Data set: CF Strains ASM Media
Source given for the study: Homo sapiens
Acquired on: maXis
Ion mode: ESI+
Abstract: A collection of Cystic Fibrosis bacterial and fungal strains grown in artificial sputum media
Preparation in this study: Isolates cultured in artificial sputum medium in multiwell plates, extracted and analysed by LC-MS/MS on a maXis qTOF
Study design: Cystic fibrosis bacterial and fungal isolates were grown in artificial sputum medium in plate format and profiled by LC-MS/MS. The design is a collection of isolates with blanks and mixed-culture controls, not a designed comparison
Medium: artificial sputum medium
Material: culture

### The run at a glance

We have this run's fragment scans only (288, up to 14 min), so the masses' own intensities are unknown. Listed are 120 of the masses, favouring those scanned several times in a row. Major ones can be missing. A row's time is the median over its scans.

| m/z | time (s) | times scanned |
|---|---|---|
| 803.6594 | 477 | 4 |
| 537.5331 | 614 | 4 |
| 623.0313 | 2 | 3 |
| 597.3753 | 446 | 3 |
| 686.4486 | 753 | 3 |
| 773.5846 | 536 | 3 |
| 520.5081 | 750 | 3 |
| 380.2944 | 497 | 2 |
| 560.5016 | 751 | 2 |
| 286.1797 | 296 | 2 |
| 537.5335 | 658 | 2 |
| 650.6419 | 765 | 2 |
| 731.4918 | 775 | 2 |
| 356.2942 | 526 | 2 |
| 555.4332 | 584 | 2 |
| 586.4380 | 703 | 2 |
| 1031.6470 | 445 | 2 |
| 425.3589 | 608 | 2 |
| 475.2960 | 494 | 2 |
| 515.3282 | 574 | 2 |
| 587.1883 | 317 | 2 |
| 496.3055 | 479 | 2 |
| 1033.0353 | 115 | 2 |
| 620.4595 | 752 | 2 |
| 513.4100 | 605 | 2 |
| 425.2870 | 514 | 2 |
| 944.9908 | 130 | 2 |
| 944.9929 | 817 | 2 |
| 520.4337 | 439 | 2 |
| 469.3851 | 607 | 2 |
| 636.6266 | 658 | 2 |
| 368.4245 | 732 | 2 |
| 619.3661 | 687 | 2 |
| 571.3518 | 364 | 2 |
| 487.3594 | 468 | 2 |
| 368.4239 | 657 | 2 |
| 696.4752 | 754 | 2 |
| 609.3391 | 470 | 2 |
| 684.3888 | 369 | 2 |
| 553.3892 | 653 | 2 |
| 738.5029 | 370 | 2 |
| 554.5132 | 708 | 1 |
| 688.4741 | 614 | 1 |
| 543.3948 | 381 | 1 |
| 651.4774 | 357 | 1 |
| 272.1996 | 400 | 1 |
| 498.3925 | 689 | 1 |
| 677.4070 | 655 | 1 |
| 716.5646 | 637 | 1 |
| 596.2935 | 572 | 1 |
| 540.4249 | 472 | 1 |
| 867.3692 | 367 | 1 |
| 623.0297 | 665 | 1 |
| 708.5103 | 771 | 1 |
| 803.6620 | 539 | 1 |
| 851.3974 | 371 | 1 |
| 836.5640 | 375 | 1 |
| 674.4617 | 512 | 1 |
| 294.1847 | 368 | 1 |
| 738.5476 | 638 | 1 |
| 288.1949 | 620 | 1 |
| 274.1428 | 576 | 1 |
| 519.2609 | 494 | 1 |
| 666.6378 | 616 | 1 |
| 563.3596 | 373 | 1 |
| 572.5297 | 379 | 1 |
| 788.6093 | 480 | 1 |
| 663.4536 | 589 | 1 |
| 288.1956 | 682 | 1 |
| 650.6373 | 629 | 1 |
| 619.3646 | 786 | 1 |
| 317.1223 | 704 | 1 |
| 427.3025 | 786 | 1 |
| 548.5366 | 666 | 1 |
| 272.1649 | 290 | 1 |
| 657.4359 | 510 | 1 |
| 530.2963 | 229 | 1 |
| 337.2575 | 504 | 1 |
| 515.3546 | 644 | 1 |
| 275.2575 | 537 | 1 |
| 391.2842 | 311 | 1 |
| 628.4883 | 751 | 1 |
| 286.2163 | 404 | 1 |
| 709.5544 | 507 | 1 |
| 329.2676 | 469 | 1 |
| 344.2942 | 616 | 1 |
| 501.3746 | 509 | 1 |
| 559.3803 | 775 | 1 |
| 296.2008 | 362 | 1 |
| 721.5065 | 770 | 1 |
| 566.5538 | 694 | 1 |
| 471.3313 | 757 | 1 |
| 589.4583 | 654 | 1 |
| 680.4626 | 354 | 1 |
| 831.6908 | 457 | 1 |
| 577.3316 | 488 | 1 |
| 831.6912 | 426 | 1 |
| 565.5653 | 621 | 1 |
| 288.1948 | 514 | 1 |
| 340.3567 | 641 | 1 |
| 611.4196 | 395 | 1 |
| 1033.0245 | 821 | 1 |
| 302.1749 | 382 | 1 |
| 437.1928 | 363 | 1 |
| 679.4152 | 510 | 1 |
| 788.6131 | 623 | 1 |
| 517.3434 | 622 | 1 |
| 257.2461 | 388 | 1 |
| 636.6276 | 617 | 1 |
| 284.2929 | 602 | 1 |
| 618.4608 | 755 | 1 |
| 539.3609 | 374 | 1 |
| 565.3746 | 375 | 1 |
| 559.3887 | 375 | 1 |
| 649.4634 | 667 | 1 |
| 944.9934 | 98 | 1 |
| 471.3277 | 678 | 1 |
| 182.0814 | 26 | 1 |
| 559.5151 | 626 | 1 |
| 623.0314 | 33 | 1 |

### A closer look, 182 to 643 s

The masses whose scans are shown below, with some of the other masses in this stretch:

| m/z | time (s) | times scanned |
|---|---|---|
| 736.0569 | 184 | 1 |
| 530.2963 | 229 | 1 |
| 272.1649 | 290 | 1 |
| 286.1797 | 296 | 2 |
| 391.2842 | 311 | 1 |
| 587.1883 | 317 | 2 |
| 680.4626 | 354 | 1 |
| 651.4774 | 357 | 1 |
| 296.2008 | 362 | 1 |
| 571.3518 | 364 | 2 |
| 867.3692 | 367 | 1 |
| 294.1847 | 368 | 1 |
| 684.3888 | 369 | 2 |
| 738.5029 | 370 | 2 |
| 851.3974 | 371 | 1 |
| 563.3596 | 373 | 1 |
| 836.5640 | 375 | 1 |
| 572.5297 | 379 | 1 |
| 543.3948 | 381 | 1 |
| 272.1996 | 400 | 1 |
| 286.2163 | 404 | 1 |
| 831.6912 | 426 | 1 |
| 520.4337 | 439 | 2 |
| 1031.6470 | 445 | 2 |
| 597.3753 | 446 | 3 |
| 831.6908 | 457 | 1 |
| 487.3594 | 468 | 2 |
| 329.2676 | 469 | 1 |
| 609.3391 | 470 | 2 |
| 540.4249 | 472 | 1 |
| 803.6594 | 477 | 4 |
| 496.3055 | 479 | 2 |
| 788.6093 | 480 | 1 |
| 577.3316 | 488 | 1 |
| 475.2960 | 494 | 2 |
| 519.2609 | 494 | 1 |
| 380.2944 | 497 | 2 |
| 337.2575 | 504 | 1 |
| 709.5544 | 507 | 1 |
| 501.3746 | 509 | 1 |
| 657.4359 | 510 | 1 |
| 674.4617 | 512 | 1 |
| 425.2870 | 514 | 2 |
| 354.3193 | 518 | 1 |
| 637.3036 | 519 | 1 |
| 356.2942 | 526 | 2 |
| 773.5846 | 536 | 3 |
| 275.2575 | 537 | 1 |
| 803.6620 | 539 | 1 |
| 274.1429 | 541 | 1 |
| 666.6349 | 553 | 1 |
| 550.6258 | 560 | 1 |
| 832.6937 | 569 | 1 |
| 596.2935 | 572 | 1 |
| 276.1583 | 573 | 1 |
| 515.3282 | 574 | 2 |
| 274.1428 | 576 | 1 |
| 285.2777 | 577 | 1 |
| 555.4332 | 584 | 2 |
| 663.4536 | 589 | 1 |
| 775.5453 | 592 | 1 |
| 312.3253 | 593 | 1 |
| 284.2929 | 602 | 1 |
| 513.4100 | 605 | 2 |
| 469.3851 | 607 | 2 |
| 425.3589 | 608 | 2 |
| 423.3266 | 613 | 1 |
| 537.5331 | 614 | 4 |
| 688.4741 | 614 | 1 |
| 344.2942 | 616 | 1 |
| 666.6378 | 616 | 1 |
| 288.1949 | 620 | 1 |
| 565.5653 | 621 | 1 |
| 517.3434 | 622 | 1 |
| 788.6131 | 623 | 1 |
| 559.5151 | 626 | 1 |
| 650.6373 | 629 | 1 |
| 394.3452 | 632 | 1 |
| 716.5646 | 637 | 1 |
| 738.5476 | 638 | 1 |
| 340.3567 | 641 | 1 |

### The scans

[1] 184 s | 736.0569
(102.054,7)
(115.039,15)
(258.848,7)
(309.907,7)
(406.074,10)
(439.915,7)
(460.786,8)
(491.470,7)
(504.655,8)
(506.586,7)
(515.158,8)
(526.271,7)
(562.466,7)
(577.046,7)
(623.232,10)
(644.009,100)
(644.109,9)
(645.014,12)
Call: By mass alone: 115.039 C5H7O3+, 102.054 C4H8NO2+. Formula: undetermined. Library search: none.

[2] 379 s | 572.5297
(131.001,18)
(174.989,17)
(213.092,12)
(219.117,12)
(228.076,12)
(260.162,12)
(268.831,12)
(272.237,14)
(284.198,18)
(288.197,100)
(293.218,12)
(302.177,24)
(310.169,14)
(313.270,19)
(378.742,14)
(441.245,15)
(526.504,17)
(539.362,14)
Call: Formula candidates: C34H70NO5+, score 0.16. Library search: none.

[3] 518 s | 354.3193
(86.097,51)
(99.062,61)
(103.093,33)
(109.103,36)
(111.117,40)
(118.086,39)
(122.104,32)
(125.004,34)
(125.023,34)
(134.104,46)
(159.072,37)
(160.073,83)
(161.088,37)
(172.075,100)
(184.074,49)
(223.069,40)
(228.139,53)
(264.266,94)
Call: By mass alone: 118.086 C5H12NO2+, 111.117 C8H15+, 86.097 C5H12N+. Formula: undetermined. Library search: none.

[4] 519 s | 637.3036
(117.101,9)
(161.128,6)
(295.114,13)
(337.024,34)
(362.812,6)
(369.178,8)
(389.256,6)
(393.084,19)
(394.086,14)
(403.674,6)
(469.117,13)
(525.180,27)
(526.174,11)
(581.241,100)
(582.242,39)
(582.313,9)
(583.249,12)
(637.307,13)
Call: Losses from the precursor: C4H8 to 581.241. By mass alone: 117.101 C5H13N2O+. Formula: undetermined. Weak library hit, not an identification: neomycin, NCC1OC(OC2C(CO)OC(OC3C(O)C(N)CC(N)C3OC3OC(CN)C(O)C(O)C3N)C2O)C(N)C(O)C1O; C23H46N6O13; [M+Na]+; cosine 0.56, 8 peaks.

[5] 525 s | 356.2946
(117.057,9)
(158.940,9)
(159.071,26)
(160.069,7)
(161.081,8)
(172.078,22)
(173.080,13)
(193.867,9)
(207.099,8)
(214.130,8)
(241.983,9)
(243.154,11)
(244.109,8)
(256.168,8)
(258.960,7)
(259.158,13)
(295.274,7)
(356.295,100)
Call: Best ion formula, uncertain: C24H38NO+. This scan alone may not settle the call.

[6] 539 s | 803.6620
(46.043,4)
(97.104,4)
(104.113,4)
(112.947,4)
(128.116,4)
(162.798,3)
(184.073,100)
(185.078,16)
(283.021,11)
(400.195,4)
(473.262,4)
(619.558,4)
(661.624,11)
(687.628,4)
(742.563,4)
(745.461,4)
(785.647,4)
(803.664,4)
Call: Probably SM 40:1;O3, C45H91N2O7P, as [M+H]+.
Fragment ions:
- 803.664 = precursor
- 785.647 = C45H90N2O6P+ loss of H2O
- 184.073 = C5H15NO4P+

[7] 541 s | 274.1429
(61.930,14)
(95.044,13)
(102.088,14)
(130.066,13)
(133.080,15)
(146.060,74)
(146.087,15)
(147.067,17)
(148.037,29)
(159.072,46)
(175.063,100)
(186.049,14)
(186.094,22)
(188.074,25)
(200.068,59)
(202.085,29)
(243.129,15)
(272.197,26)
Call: C16H20NO3+; most likely C16H19NO3 as [M+H]+. No structure assigned. Some main peaks are unassigned, so the spectrum may be mixed.

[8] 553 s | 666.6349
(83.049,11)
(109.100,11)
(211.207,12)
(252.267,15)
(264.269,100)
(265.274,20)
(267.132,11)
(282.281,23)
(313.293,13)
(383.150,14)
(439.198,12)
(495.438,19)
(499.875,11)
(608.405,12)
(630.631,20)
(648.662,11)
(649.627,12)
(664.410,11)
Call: A weak lead: Cer 42:1;O3, C42H83NO4, [M+H]+.

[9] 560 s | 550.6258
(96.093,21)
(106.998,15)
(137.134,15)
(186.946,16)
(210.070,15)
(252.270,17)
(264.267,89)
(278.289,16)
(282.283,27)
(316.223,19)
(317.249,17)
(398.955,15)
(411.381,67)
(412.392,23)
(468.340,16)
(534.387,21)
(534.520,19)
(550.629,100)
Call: Best ion formula, uncertain: C38H80N+. This scan alone may not settle the call. Some main peaks are unassigned, so the spectrum may be mixed.

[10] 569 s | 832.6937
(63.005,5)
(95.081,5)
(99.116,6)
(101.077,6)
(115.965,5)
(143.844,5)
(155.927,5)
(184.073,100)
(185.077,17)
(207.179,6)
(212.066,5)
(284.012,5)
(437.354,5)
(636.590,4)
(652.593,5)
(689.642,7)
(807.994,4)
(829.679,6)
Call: A weak lead: SM 42:1;O3, C47H95N2O7P, [M+H]+. The selected precursor is its M+1 isotope peak.

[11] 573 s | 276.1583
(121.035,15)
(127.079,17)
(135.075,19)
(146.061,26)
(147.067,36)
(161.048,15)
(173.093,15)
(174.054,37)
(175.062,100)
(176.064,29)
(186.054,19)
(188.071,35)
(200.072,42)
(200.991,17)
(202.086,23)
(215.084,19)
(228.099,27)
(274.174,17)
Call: Composition C16H22NO3+; not identified further. This scan alone may not settle the call. Some main peaks are unassigned, so the spectrum may be mixed.

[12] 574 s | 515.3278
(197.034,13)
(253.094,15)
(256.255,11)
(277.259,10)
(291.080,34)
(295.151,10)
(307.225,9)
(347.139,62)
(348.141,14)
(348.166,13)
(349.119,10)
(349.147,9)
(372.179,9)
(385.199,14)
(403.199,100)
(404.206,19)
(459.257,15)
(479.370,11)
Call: Best ion formula, uncertain: C31H48O4P+. This scan alone may not settle the call.

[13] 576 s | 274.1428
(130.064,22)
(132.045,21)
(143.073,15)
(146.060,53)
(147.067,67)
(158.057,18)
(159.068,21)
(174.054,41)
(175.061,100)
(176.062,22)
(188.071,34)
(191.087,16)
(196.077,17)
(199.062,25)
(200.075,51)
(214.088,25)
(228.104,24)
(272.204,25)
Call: C16H20NO3+; most likely C16H19NO3 as [M+H]+. No structure assigned.
Ranked candidates for C16H19NO3 [M+H]+:
- Lunacrine, COc1cccc2c(=O)c3c(n(C)c12)OC(C(C)C)C3, p=11%
- COc1cccc2c(=O)cc(CCC3CCCO3)[nH]c12 (in silico), p=4%
- none of these, p=85%
Fragment ions:
- 214.088 = C13H12NO2+ loss of C3H8O
- 196.077 = C13H10NO+
- 191.087 = C15H11+
- 188.071 = C11H10NO2+ loss of C5H10O
- 174.054 = C10H8NO2+ loss of C6H12O
- 146.060 = C9H8NO+ loss of C7H12O2
- 132.045 = C8H6NO+ loss of C8H14O2
- 130.064 = C9H8N+ loss of C7H12O3

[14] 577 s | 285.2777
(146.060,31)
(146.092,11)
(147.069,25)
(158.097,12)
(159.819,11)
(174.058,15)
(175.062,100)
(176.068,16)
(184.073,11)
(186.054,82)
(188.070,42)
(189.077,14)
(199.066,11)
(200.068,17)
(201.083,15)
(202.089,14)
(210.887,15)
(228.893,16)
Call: Formula: undetermined. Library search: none.

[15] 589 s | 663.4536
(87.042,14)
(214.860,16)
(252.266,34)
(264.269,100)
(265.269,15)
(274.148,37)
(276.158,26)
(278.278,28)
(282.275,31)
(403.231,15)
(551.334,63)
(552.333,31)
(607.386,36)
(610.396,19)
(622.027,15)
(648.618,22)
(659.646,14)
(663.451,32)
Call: Composition C42H64O4P+; not identified further. This scan alone may not settle the call. Some main peaks are unassigned, so the spectrum may be mixed.

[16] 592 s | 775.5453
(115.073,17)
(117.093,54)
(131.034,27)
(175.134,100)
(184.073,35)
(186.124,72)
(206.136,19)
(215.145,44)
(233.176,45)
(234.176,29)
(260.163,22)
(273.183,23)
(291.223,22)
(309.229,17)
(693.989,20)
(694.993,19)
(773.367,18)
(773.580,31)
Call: Formula: undetermined. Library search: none.

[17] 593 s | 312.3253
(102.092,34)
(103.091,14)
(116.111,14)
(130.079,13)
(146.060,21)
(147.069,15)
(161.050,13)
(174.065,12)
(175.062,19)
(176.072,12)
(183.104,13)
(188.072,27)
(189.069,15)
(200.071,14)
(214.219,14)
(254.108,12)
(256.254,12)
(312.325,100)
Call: Best ion formula, uncertain: C20H42NO+. This scan alone may not settle the call. Some main peaks are unassigned, so the spectrum may be mixed.

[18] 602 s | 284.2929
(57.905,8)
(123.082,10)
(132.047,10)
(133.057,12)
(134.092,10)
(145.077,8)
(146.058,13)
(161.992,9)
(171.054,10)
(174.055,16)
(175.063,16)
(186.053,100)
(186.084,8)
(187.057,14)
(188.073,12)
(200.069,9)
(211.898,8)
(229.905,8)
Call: Best ion formula, uncertain: C18H38NO+. This scan alone may not settle the call. Some main peaks are unassigned, so the spectrum may be mixed.

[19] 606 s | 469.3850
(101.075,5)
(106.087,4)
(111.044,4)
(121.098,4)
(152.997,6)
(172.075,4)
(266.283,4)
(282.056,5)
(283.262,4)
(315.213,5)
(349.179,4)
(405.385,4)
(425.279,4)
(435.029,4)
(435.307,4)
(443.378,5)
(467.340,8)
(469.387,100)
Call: By mass alone: 106.087 C4H12NO2+. Formula: undetermined. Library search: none.

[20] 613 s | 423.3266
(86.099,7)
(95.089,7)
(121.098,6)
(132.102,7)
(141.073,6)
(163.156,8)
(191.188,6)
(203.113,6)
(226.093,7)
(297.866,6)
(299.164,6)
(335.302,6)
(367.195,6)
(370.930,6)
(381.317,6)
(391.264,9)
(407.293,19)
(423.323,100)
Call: Losses from the precursor: C2H2O to 381.317. By mass alone: 163.156 C6H19N4O+. Formula: undetermined. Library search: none.

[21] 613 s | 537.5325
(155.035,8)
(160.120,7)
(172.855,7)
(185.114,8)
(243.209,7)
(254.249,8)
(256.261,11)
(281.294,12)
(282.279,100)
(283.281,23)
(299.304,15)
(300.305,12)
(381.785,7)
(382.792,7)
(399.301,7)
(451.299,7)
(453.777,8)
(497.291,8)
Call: C34H69N2O2+; most likely C34H68N2O2 as [M+H]+. No structure assigned. This scan alone may not settle the call.
Ranked candidates for C34H68N2O2 [M+H]+:
- N-[2-(hexadecanoylamino)ethyl]hexadecanamide, CCCCCCCCCCCCCCCC(=O)NCCNC(=O)CCCCCCCCCCCCCCC, p=27%
- 2-hexyl-N-[2-(2-hexyldecanoylamino)ethyl]decanamide, CCCCCCCCC(CCCCCC)C(=O)NCCNC(=O)C(CCCCCC)CCCCCCCC, p=3%
- none of these, p=70%
Fragment ions:
- 299.304 = C18H39N2O+
- 282.279 = C18H36NO+
- 281.294 = C18H37N2+
- 254.249 = C16H32NO+
- 243.209 = C18H27+

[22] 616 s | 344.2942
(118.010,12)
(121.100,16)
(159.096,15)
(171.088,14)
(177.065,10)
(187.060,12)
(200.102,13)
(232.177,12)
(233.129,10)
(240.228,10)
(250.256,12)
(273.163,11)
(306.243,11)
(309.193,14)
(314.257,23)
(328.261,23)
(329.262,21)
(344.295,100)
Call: Best ion formula, uncertain: C23H38NO+. This scan alone may not settle the call.

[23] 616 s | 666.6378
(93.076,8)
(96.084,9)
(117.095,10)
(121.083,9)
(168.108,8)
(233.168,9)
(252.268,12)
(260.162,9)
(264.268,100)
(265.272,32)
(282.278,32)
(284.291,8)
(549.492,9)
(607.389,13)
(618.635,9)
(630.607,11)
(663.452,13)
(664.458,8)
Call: Probably Cer 42:1;O3, C42H83NO4, as [M+H]+.
Fragment ions:
- 282.278 = C18H36NO+
- 264.268 = C18H34N+
- 252.268 = C17H34N+

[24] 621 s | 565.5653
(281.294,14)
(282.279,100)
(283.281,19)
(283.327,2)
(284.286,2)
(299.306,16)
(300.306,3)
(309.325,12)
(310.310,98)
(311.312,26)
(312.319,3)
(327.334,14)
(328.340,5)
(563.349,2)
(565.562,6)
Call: [M+H]+ of C36H72N2O2; probably N-[2-(hexadecanoylamino)ethyl]octadecanamide, CCCCCCCCCCCCCCCCCC(=O)NCCNC(=O)CCCCCCCCCCCCCCC or a near isomer.
Fragment ions:
- 565.562 = precursor
- 310.310 = C20H40NO+
- 309.325 = C20H41N2+
- 299.306 = C18H39N2O+
- 282.279 = C18H36NO+
- 281.294 = C18H37N2+

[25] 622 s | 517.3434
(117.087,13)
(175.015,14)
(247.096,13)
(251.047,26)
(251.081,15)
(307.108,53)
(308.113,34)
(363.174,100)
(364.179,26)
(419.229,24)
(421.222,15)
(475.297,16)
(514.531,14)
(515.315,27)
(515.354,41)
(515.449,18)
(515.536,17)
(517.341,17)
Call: Composition C31H50O4P+; not identified further. This scan alone may not settle the call.

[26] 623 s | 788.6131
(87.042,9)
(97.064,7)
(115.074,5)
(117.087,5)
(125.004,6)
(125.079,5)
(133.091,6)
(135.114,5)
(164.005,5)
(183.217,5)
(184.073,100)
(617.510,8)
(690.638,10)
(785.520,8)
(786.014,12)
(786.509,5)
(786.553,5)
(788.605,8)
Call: C44H87NO8P+; most likely C44H86NO8P as [M+H]+. No structure assigned.
Fragment ions:
- 690.638 = C44H84NO4+ loss of H3PO4
- 184.073 = C5H15NO4P+
- 97.064 = C6H9O+

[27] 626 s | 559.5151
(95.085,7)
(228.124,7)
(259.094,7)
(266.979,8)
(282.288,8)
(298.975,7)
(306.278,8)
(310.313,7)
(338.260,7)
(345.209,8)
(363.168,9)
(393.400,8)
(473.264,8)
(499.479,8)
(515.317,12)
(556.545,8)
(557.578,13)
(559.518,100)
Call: Best ion formula, uncertain: C34H68N2NaO2+. This ion alone may not settle the call.

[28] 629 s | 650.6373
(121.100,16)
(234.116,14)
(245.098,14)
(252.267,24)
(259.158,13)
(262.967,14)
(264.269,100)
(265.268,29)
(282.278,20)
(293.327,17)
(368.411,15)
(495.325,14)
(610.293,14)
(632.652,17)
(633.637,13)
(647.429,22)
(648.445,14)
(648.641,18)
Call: Best ion formula, uncertain: C42H82NO3+. The selected precursor is its M+2 isotope peak.

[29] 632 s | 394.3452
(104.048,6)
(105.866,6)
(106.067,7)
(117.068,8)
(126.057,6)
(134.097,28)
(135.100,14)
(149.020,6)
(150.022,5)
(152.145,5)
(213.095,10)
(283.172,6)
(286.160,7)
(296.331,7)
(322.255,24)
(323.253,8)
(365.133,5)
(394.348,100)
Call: Composition C28H44N+; not identified further. This scan alone may not settle the call.

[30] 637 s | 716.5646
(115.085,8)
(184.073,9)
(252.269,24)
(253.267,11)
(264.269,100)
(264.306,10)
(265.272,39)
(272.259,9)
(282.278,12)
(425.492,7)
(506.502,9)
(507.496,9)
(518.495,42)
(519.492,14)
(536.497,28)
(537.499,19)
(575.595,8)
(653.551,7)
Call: A weak lead: HexCer 34:1;O3, C40H77NO9, [M+H]+.
Fragment ions:
- 537.499 = C38H65O+
- 519.492 = C38H63+
- 518.495 = C34H64NO2+ loss of C6H14O7
- 507.496 = C37H63+
- 282.278 = C18H36NO+
- 272.259 = C16H34NO2+
- 264.269 = C18H34N+
- 252.269 = C17H34N+

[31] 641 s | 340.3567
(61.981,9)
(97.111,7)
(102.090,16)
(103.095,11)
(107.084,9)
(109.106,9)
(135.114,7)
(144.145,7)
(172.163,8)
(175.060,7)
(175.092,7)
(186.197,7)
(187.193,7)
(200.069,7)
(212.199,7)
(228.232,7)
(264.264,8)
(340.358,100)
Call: Best ion formula, uncertain: C22H46NO+. This scan alone may not settle the call.

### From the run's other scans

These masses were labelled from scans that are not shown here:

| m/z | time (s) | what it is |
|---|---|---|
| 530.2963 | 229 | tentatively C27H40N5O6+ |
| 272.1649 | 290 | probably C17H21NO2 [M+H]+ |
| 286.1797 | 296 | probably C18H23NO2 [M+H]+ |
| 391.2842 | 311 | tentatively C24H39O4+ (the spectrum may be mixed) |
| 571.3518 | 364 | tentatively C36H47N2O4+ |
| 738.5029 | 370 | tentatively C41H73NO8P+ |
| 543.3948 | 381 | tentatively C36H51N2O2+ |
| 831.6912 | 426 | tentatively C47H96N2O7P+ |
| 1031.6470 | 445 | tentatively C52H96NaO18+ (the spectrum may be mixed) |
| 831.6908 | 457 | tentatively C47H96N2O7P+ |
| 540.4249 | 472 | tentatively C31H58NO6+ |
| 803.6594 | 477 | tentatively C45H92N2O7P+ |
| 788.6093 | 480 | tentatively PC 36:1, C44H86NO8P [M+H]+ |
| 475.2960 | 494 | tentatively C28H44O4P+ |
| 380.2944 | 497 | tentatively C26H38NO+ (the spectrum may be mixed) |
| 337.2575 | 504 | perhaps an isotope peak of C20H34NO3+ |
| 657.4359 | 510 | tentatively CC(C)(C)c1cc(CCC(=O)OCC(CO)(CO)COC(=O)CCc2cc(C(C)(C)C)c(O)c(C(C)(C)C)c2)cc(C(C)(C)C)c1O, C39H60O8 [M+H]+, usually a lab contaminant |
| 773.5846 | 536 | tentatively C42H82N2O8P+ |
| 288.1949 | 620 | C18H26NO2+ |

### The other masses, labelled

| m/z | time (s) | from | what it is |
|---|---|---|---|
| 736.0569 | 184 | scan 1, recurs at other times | unknown (perhaps background, or a peak's tail) |
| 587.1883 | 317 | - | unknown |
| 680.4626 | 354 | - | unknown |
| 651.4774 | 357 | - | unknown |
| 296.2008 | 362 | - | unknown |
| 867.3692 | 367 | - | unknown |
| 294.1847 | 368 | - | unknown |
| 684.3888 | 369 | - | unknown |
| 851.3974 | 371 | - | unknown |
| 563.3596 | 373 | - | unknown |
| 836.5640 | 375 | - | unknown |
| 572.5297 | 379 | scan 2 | unknown |
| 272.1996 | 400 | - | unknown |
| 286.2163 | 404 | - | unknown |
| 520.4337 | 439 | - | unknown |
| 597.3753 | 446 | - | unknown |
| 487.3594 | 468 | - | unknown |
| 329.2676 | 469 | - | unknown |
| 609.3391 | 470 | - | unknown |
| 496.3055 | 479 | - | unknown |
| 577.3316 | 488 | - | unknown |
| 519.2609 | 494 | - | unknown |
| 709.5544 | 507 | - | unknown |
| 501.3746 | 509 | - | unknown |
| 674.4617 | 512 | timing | probably [M+NH4]+ of the molecule that gives 657.4359 (C39H60O8), usually a lab contaminant |
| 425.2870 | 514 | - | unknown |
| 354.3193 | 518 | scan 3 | unknown |
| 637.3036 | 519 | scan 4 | unknown |
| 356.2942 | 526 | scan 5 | tentatively C24H38NO+ |
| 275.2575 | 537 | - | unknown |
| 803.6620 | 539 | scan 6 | likely SM 40:1;O3, C45H91N2O7P [M+H]+ |
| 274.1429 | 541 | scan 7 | probably C16H19NO3 [M+H]+ (the spectrum may be mixed) |
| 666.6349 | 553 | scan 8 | tentatively Cer 42:1;O3, C42H83NO4 [M+H]+ |
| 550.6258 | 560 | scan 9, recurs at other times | tentatively C38H80N+ (the spectrum may be mixed) (perhaps background, or a peak's tail) |
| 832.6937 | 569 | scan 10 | perhaps an isotope peak of C47H96N2O7P+ |
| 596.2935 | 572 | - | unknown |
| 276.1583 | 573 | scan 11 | probably C16H22NO3+ (the spectrum may be mixed) |
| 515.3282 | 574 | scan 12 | tentatively C31H48O4P+ |
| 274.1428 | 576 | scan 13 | probably C16H19NO3 [M+H]+ |
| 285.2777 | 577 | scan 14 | unknown |
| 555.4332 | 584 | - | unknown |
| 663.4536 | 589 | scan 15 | probably C42H64O4P+ (the spectrum may be mixed) |
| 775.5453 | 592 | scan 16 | unknown |
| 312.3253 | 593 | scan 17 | tentatively C20H42NO+ (the spectrum may be mixed) |
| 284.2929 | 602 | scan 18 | tentatively C18H38NO+ (the spectrum may be mixed) |
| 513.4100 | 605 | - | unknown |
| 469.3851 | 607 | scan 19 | unknown |
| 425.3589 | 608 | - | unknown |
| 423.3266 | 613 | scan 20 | unknown |
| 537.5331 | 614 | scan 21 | probably C34H68N2O2 [M+H]+ |
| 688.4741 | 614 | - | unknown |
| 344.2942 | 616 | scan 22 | tentatively C23H38NO+ |
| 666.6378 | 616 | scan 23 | likely Cer 42:1;O3, C42H83NO4 [M+H]+ |
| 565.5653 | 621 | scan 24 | likely N-[2-(hexadecanoylamino)ethyl]octadecanamide or an isomer, C36H72N2O2 [M+H]+, usually a lab contaminant |
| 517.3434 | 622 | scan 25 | probably C31H50O4P+ |
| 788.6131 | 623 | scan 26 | probably C44H86NO8P [M+H]+ |
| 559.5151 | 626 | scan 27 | tentatively C34H68N2NaO2+ |
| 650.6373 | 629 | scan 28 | perhaps an isotope peak of C42H82NO3+ |
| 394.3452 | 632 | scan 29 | probably C28H44N+ |
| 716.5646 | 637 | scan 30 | tentatively HexCer 34:1;O3, C40H77NO9 [M+H]+ |
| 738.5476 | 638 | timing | probably [M+Na]+ of the molecule that gives 716.5646 (tentatively HexCer 34:1;O3) |
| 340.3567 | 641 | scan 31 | tentatively C22H46NO+ |

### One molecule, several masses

- At 510 s, 2 masses probably come from one molecule, tentatively CC(C)(C)c1cc(CCC(=O)OCC(CO)(CO)COC(=O)CCc2cc(C(C)(C)C)c(O)c(C(C)(C)C)c2)cc(C(C)(C)C)c1O (C39H60O8), usually a lab contaminant: 657.4359 [M+H]+ and 674.4617 [M+NH4]+.
- At 637 s, 2 masses probably come from one molecule, tentatively HexCer 34:1;O3 (C40H77NO9): 716.5646 [M+H]+ and 738.5476 [M+Na]+.